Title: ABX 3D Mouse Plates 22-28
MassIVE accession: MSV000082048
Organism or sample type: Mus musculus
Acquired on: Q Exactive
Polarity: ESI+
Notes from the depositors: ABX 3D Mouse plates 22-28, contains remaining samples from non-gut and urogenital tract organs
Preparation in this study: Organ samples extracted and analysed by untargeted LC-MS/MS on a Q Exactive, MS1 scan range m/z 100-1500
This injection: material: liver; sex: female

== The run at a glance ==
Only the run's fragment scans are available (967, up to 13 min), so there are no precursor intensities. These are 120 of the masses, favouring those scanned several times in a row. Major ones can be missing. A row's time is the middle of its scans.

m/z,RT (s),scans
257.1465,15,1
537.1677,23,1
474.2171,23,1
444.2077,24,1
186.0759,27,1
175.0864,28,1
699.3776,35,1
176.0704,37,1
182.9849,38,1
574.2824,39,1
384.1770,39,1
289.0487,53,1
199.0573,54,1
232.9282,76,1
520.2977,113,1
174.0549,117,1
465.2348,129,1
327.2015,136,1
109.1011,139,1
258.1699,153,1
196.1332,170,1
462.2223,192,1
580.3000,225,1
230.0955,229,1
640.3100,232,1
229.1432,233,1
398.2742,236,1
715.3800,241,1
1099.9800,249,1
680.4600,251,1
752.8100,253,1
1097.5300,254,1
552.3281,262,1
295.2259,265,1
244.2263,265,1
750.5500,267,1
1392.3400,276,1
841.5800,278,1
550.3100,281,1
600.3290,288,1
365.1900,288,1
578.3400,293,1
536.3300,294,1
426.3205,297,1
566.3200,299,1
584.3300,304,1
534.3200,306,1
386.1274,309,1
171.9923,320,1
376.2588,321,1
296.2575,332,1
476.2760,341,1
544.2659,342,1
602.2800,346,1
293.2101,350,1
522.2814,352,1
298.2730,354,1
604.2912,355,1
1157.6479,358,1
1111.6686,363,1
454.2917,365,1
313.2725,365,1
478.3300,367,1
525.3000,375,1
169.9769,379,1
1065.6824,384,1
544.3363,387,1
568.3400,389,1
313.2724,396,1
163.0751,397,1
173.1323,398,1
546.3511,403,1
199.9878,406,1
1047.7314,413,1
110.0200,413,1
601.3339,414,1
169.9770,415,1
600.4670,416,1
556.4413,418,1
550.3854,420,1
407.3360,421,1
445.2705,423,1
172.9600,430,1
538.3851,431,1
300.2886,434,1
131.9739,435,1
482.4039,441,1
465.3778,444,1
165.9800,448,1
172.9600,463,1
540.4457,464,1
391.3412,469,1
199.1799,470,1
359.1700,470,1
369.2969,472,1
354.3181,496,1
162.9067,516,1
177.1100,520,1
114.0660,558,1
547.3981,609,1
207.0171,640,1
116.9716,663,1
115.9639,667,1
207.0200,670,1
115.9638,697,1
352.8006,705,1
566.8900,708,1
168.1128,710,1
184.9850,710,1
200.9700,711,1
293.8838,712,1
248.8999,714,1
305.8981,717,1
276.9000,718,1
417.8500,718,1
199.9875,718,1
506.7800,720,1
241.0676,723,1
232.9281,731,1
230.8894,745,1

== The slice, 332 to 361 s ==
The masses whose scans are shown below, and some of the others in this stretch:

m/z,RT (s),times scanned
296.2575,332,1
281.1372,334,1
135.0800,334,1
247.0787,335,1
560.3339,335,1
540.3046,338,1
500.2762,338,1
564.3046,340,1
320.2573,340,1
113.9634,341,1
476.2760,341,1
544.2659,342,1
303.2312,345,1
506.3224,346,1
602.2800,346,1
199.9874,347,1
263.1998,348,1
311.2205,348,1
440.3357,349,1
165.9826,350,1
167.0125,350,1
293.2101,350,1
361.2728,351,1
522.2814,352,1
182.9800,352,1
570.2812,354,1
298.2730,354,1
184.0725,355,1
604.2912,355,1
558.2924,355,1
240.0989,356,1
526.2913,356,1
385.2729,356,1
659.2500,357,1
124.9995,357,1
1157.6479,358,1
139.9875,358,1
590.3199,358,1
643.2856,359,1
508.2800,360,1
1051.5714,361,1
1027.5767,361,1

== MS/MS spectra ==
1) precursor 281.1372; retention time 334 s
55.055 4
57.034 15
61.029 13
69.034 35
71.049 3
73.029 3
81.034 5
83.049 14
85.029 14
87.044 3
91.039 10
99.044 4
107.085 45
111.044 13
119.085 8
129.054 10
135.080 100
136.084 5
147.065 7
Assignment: The ion is C15H21O5+.
Candidates for C15H22O6 [M+H-H2O]+, with the chance of each: Cc1ccc(C2OC(CO)C(O)C(C(O)CO)O2)cc1C: 0.27 | Cc1ccc(C2OCC(O)C(C(O)C(O)CO)O2)cc1C: 0.09 | Cc1ccc(C2OCC(O)C(C(O)C(O)CO)O2)c(C)c1: 0.07 | none of these: 0.57
Assigned peaks: 57.034 = C3H5O+ | 61.029 = C2H5O2+ | 69.034 = C4H5O+ | 81.034 = C5H5O+ | 83.049 = C5H7O+ (loss of C10H14O4) | 85.029 = C4H5O2+ (loss of C11H16O3) | 91.039 = C3H7O3+ (loss of C12H14O2) | 99.044 = C5H7O2+ (loss of C10H14O3) | 107.085 = C8H11+ (loss of C7H10O5) | 111.044 = C6H7O2+ (loss of C9H14O3) | 119.085 = C9H11+ (loss of C6H10O5) | 129.054 = C6H9O3+ (loss of C9H12O2) | 135.080 = C9H11O+ (loss of C6H10O4) | 147.065 = C6H11O4+ (loss of C9H10O)

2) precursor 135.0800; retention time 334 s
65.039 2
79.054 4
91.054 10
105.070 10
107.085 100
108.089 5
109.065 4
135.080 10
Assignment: The ion is C9H11O+.
Assigned peaks: 91.054 = C7H7+ (loss of C2H4O) | 105.070 = C8H9+ (loss of CH2O) | 107.085 = C8H11+ (loss of CO) | 135.080 = C9H11O+ (precursor)

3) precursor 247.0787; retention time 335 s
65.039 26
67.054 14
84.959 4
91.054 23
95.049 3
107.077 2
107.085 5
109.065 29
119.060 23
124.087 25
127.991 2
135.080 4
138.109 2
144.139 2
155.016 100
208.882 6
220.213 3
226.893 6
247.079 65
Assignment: Likely 1-methyl-4-(4-methylphenyl)sulfonylbenzene, Cc1ccc(S(=O)(=O)c2ccc(C)cc2)cc1 (C14H14O2S, [M+H]+).
Candidates for C14H14O2S [M+H]+, with the chance of each: 1-methyl-4-(4-methylphenyl)sulfonylbenzene, Cc1ccc(S(=O)(=O)c2ccc(C)cc2)cc1: 0.75 | none of these: 0.25
Assigned peaks: 65.039 = C5H5+ (loss of C9H10O2S) | 67.054 = C5H7+ (loss of C9H8O2S) | 91.054 = C7H7+ (loss of C7H8O2S) | 107.085 = C8H11+ (loss of C6H4O2S) | 109.065 = C7H9O+ (loss of C7H6OS) | 135.080 = C9H11O+ (loss of C5H4OS) | 155.016 = C7H7O2S+ (loss of C7H8) | 247.079 = C14H15O2S+ (precursor)

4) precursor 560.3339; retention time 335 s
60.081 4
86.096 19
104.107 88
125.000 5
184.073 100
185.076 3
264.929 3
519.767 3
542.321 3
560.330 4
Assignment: Likely formula C28H50NO8P ([M+H]+, ion C28H51NO8P+). Class: Glycerophospholipids.
Assigned peaks: 86.096 = C5H12N+ | 104.107 = C5H14NO+ | 125.000 = C2H6O4P+ | 184.073 = C5H15NO4P+ | 560.330 = C28H51NO8P+ (precursor)

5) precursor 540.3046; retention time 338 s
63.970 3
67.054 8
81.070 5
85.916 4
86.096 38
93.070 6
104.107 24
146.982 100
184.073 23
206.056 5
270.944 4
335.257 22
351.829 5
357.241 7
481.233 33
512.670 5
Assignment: A weak lead: LPC 18:3, C26H48NO7P, [M+Na]+.
Assigned peaks: 67.054 = C5H7+ | 81.070 = C6H9+ | 86.096 = C5H12N+ | 93.070 = C7H9+ | 104.107 = C5H14NO+ | 146.982 = C2H5NaO4P+ | 206.056 = C5H14NNaO4P+ | 335.257 = C21H35O3+ | 481.233 = C23H39NaO7P+ (loss of C3H9N)

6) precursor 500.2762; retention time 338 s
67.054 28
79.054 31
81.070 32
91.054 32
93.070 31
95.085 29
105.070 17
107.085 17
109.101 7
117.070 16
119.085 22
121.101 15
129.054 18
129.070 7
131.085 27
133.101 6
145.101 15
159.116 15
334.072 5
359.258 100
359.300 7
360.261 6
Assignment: Level 3: LPE 20:5 | C25H42NO7P | [M+H]+.
Assigned peaks: 67.054 = C5H7+ | 79.054 = C6H7+ | 81.070 = C6H9+ | 91.054 = C7H7+ | 93.070 = C7H9+ | 95.085 = C7H11+ | 105.070 = C8H9+ | 107.085 = C8H11+ | 109.101 = C8H13+ | 117.070 = C9H9+ | 119.085 = C9H11+ | 121.101 = C9H13+ | 129.054 = C6H9O3+ | 129.070 = C10H9+ | 131.085 = C10H11+ | 133.101 = C10H13+ | 145.101 = C11H13+ | 159.116 = C12H15+ | 359.258 = C23H35O3+ (loss of C2H8NO4P)

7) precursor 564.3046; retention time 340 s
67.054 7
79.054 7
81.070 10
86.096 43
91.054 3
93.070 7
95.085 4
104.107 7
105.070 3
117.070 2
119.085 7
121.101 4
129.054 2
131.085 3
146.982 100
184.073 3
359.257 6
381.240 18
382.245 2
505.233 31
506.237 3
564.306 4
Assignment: Likely the lipid LPC 20:5 (C28H48NO7P, [M+Na]+).
Assigned peaks: 67.054 = C5H7+ | 79.054 = C6H7+ | 81.070 = C6H9+ | 86.096 = C5H12N+ | 93.070 = C7H9+ | 104.107 = C5H14NO+ | 119.085 = C9H11+ | 146.982 = C2H5NaO4P+ | 359.257 = C23H35O3+ | 505.233 = C25H39NaO7P+ (loss of C3H9N) | 564.306 = C28H48NNaO7P+ (precursor)

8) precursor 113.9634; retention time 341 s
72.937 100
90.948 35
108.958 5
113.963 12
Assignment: Probably not a sample metabolite as such: iron adduct ion, FeC2H4NO+.

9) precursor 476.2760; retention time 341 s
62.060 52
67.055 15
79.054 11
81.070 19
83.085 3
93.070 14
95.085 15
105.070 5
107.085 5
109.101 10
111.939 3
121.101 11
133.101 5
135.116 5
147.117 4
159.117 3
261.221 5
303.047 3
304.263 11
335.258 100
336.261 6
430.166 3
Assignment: LPE 18:3, C23H42NO7P, [M+H]+; lysophosphatidylethanolamine by its class-specific fragments.
Assigned peaks: 62.060 = C2H8NO+ | 67.055 = C5H7+ | 79.054 = C6H7+ | 81.070 = C6H9+ | 93.070 = C7H9+ | 95.085 = C7H11+ | 105.070 = C8H9+ | 107.085 = C8H11+ | 109.101 = C8H13+ | 121.101 = C9H13+ | 133.101 = C10H13+ | 135.116 = C10H15+ | 147.117 = C11H15+ | 261.221 = C18H29O+ | 304.263 = C20H34NO+ (loss of C3H9O6P) | 335.258 = C21H35O3+ (loss of C2H8NO4P)

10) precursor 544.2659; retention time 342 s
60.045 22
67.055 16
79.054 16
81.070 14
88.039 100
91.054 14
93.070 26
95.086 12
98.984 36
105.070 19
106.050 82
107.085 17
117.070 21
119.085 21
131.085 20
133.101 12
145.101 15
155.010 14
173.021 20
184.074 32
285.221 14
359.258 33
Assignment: Likely the lipid LPS 20:5 (C26H42NO9P, [M+H]+).
Assigned peaks: 60.045 = C2H6NO+ | 67.055 = C5H7+ | 79.054 = C6H7+ | 81.070 = C6H9+ | 88.039 = C3H6NO2+ | 91.054 = C7H7+ | 93.070 = C7H9+ | 95.086 = C7H11+ | 98.984 = H4O4P+ | 105.070 = C8H9+ | 106.050 = C3H8NO3+ | 107.085 = C8H11+ | 117.070 = C9H9+ | 119.085 = C9H11+ | 131.085 = C10H11+ | 133.101 = C10H13+ | 145.101 = C11H13+ | 155.010 = C3H8O5P+ | 173.021 = C3H10O6P+ | 184.074 = C5H15NO4P+ | 285.221 = C20H29O+ | 359.258 = C23H35O3+ (loss of C3H8NO6P)

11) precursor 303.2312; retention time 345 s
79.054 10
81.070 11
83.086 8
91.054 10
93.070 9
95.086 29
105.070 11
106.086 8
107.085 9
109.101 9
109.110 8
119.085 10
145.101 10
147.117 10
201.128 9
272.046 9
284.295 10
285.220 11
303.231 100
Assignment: The ion is C20H31O2+.
Assigned peaks: 79.054 = C6H7+ | 81.070 = C6H9+ | 83.086 = C6H11+ | 91.054 = C7H7+ | 93.070 = C7H9+ | 95.086 = C7H11+ | 105.070 = C8H9+ (loss of C12H22O2) | 107.085 = C8H11+ (loss of C12H20O2) | 109.101 = C8H13+ (loss of C12H18O2) | 119.085 = C9H11+ (loss of C11H20O2) | 145.101 = C11H13+ (loss of C9H18O2) | 147.117 = C11H15+ (loss of C9H16O2) | 201.128 = C14H17O+ (loss of C6H14O) | 285.220 = C20H29O+ (loss of H2O) | 303.231 = C20H31O2+ (precursor)

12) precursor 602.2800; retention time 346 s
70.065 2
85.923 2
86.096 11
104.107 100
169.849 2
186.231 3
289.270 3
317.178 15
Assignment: Fragments with one fitting formula: 104.107 C5H14NO+, 86.096 C5H12N+. Ranked ion formulas (unconfirmed): C28H44NO13+ 0.65. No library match.

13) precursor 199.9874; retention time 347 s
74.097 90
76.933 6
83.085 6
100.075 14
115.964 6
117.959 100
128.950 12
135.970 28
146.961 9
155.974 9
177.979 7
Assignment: Reads as inorganic or metal-containing ion.

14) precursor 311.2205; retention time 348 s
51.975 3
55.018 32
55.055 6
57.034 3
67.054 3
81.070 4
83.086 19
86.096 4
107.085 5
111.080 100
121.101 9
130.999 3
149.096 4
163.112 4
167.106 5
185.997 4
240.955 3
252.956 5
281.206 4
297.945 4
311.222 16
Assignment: Best ion formula, uncertain: C18H31O4+. A better scan would help confirm this.
Assigned peaks: 55.018 = C3H3O+ | 55.055 = C4H7+ | 83.086 = C6H11+ | 107.085 = C8H11+ | 111.080 = C7H11O+ | 121.101 = C9H13+ (loss of C9H18O4) | 163.112 = C11H15O+ (loss of C7H16O3) | 167.106 = C10H15O2+ (loss of C8H16O2) | 311.222 = C18H31O4+ (precursor)

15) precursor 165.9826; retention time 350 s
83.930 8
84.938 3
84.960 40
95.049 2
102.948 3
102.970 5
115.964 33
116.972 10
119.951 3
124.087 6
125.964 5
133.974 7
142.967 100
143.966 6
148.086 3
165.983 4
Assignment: Reads as inorganic or metal-containing ion.

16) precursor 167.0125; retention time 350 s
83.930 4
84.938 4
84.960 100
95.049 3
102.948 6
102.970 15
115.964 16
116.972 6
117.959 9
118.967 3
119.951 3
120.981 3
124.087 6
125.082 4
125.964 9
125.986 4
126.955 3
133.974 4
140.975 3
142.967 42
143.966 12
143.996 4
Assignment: Reads as inorganic or metal-containing ion.

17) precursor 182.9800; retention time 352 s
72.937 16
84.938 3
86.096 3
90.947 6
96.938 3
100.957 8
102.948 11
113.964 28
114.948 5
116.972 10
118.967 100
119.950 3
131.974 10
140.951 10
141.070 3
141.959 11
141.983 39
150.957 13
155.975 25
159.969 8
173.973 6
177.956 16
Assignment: Reads as inorganic or metal-containing ion.

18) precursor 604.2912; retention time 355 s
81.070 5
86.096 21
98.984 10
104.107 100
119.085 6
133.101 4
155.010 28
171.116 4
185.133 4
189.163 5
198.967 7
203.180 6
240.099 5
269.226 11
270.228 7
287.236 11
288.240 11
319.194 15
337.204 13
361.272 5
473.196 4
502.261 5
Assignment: Fragments with one fitting formula: 119.085 C9H11+, 104.107 C5H14NO+, 86.096 C5H12N+. No confident formula. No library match.

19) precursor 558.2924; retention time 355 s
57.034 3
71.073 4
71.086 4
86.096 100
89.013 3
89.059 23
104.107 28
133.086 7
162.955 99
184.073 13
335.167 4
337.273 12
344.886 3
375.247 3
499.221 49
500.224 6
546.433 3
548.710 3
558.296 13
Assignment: Likely formula C26H50NO7P ([M+K]+, ion C26H50KNO7P+).
Assigned peaks: 86.096 = C5H12N+ | 104.107 = C5H14NO+ | 162.955 = C2H5KO4P+ | 337.273 = C21H37O3+ | 499.221 = C23H41KO7P+ (loss of C3H9N) | 558.296 = C26H50KNO7P+ (precursor)

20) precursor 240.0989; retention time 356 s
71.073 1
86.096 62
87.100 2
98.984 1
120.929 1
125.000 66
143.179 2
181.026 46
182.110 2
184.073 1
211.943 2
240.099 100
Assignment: Tentatively C[N+](C)(C)CCOP(=O)(O)OCCC=O or a related isomer (C8H19NO5P, [M]+).
Assigned peaks: 86.096 = C5H12N+ (loss of C3H7O5P) | 125.000 = C2H6O4P+ (loss of C6H13NO) | 181.026 = C5H10O5P+ (loss of C3H9N) | 240.099 = C8H19NO5P+ (precursor)

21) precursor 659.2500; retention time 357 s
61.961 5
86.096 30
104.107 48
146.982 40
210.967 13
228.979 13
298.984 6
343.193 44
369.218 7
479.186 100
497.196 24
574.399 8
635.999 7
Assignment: Precursor loses C6H12O6 to 479.186. Fragments with one fitting formula: 104.107 C5H14NO+, 86.096 C5H12N+. No confident formula. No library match.

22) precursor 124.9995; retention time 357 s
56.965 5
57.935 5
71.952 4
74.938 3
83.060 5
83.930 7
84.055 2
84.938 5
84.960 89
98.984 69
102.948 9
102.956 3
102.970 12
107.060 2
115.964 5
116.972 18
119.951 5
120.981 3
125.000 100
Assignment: The ion is C2H6O4P+. Possibly formed in the source.

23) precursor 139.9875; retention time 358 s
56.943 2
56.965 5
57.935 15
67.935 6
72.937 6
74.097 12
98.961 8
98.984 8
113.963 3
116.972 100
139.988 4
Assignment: Reads as inorganic or metal-containing ion.

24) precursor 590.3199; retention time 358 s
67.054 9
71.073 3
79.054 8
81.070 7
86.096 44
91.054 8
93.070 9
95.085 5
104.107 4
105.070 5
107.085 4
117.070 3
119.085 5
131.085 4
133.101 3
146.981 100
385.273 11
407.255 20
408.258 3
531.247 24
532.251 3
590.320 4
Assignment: A weak lead: LPC 22:6, C30H50NO7P, [M+Na]+.
Assigned peaks: 67.054 = C5H7+ | 79.054 = C6H7+ | 81.070 = C6H9+ | 86.096 = C5H12N+ | 91.054 = C7H7+ | 93.070 = C7H9+ | 95.085 = C7H11+ | 104.107 = C5H14NO+ | 105.070 = C8H9+ | 107.085 = C8H11+ | 119.085 = C9H11+ | 131.085 = C10H11+ | 146.981 = C2H5NaO4P+ | 385.273 = C25H37O3+ | 531.247 = C27H41NaO7P+ (loss of C3H9N) | 590.320 = C30H50NNaO7P+ (precursor)

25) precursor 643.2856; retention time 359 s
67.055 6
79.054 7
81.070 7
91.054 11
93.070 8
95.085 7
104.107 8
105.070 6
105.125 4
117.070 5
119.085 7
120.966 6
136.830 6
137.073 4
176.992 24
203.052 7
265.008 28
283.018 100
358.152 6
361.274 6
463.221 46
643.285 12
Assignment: Likely the lipid LPI 20:4 (C29H49O12P, [M+Na]+).
Assigned peaks: 67.055 = C5H7+ | 79.054 = C6H7+ | 81.070 = C6H9+ | 91.054 = C7H7+ | 93.070 = C7H9+ | 95.085 = C7H11+ | 105.070 = C8H9+ | 117.070 = C9H9+ | 119.085 = C9H11+ | 176.992 = C3H7NaO5P+ | 203.052 = C6H12NaO6+ | 265.008 = C6H11NaO8P+ | 283.018 = C6H13NaO9P+ | 361.274 = C23H37O3+ | 463.221 = C23H37NaO6P+ (loss of C6H12O6) | 643.285 = C29H49NaO12P+ (precursor)

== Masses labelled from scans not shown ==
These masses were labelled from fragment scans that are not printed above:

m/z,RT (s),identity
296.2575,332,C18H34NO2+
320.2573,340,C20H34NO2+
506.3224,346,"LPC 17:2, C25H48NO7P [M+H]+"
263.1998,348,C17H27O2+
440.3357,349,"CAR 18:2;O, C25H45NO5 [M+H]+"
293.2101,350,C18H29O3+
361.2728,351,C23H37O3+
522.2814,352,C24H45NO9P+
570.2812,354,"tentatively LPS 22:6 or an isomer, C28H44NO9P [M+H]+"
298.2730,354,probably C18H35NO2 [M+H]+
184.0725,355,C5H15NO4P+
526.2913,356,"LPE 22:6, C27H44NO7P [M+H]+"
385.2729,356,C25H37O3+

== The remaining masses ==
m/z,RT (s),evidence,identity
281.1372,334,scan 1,C15H21O5+
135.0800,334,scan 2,C9H11O+
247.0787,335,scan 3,"likely 1-methyl-4-(4-methylphenyl)sulfonylbenzene, C14H14O2S [M+H]+, usually a lab contaminant"
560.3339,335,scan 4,probably C28H50NO8P [M+H]+
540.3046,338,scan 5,"tentatively LPC 18:3, C26H48NO7P [M+Na]+"
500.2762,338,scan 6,"LPE 20:5, C25H42NO7P [M+H]+"
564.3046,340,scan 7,"likely LPC 20:5, C28H48NO7P [M+Na]+"
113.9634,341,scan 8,probably an iron adduct ion
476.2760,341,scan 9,"LPE 18:3, C23H42NO7P [M+H]+"
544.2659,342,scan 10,"likely LPS 20:5, C26H42NO9P [M+H]+"
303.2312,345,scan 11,C20H31O2+
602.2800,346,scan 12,unknown
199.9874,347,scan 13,probably an inorganic or metal-containing ion
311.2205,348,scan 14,tentatively C18H31O4+
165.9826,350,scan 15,probably an inorganic or metal-containing ion
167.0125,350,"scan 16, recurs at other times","probably an inorganic or metal-containing ion (perhaps background, or a peak's tail)"
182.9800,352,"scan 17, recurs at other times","probably an inorganic or metal-containing ion (perhaps background, or a peak's tail)"
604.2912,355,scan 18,unknown
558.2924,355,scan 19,probably C26H50NO7P [M+K]+
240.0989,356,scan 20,"tentatively C[N+](C)(C)CCOP(=O)(O)OCCC=O or an isomer, C8H19NO5P [M]+"
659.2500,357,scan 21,unknown
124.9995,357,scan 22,probably C2H6O4P+
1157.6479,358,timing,probably [2M+Na]+ of the molecule that gives 590.3199 (tentatively LPC 22:6)
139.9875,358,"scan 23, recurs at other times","probably an inorganic or metal-containing ion (perhaps background, or a peak's tail)"
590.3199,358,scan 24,"tentatively LPC 22:6, C30H50NO7P [M+Na]+"
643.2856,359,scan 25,"likely LPI 20:4, C29H49O12P [M+Na]+"
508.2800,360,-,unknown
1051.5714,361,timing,probably [2M+H]+ of the molecule that gives 526.2913 (LPE 22:6)
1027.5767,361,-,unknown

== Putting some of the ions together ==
- At 356 s, 2 masses probably come from one molecule, LPE 22:6 (C27H44NO7P): 526.2913 [M+H]+ and 1051.5714 [2M+H]+.
- At 358 s, 2 masses probably come from one molecule, tentatively LPC 22:6 (C30H50NO7P): 590.3199 [M+Na]+ and 1157.6479 [2M+Na]+.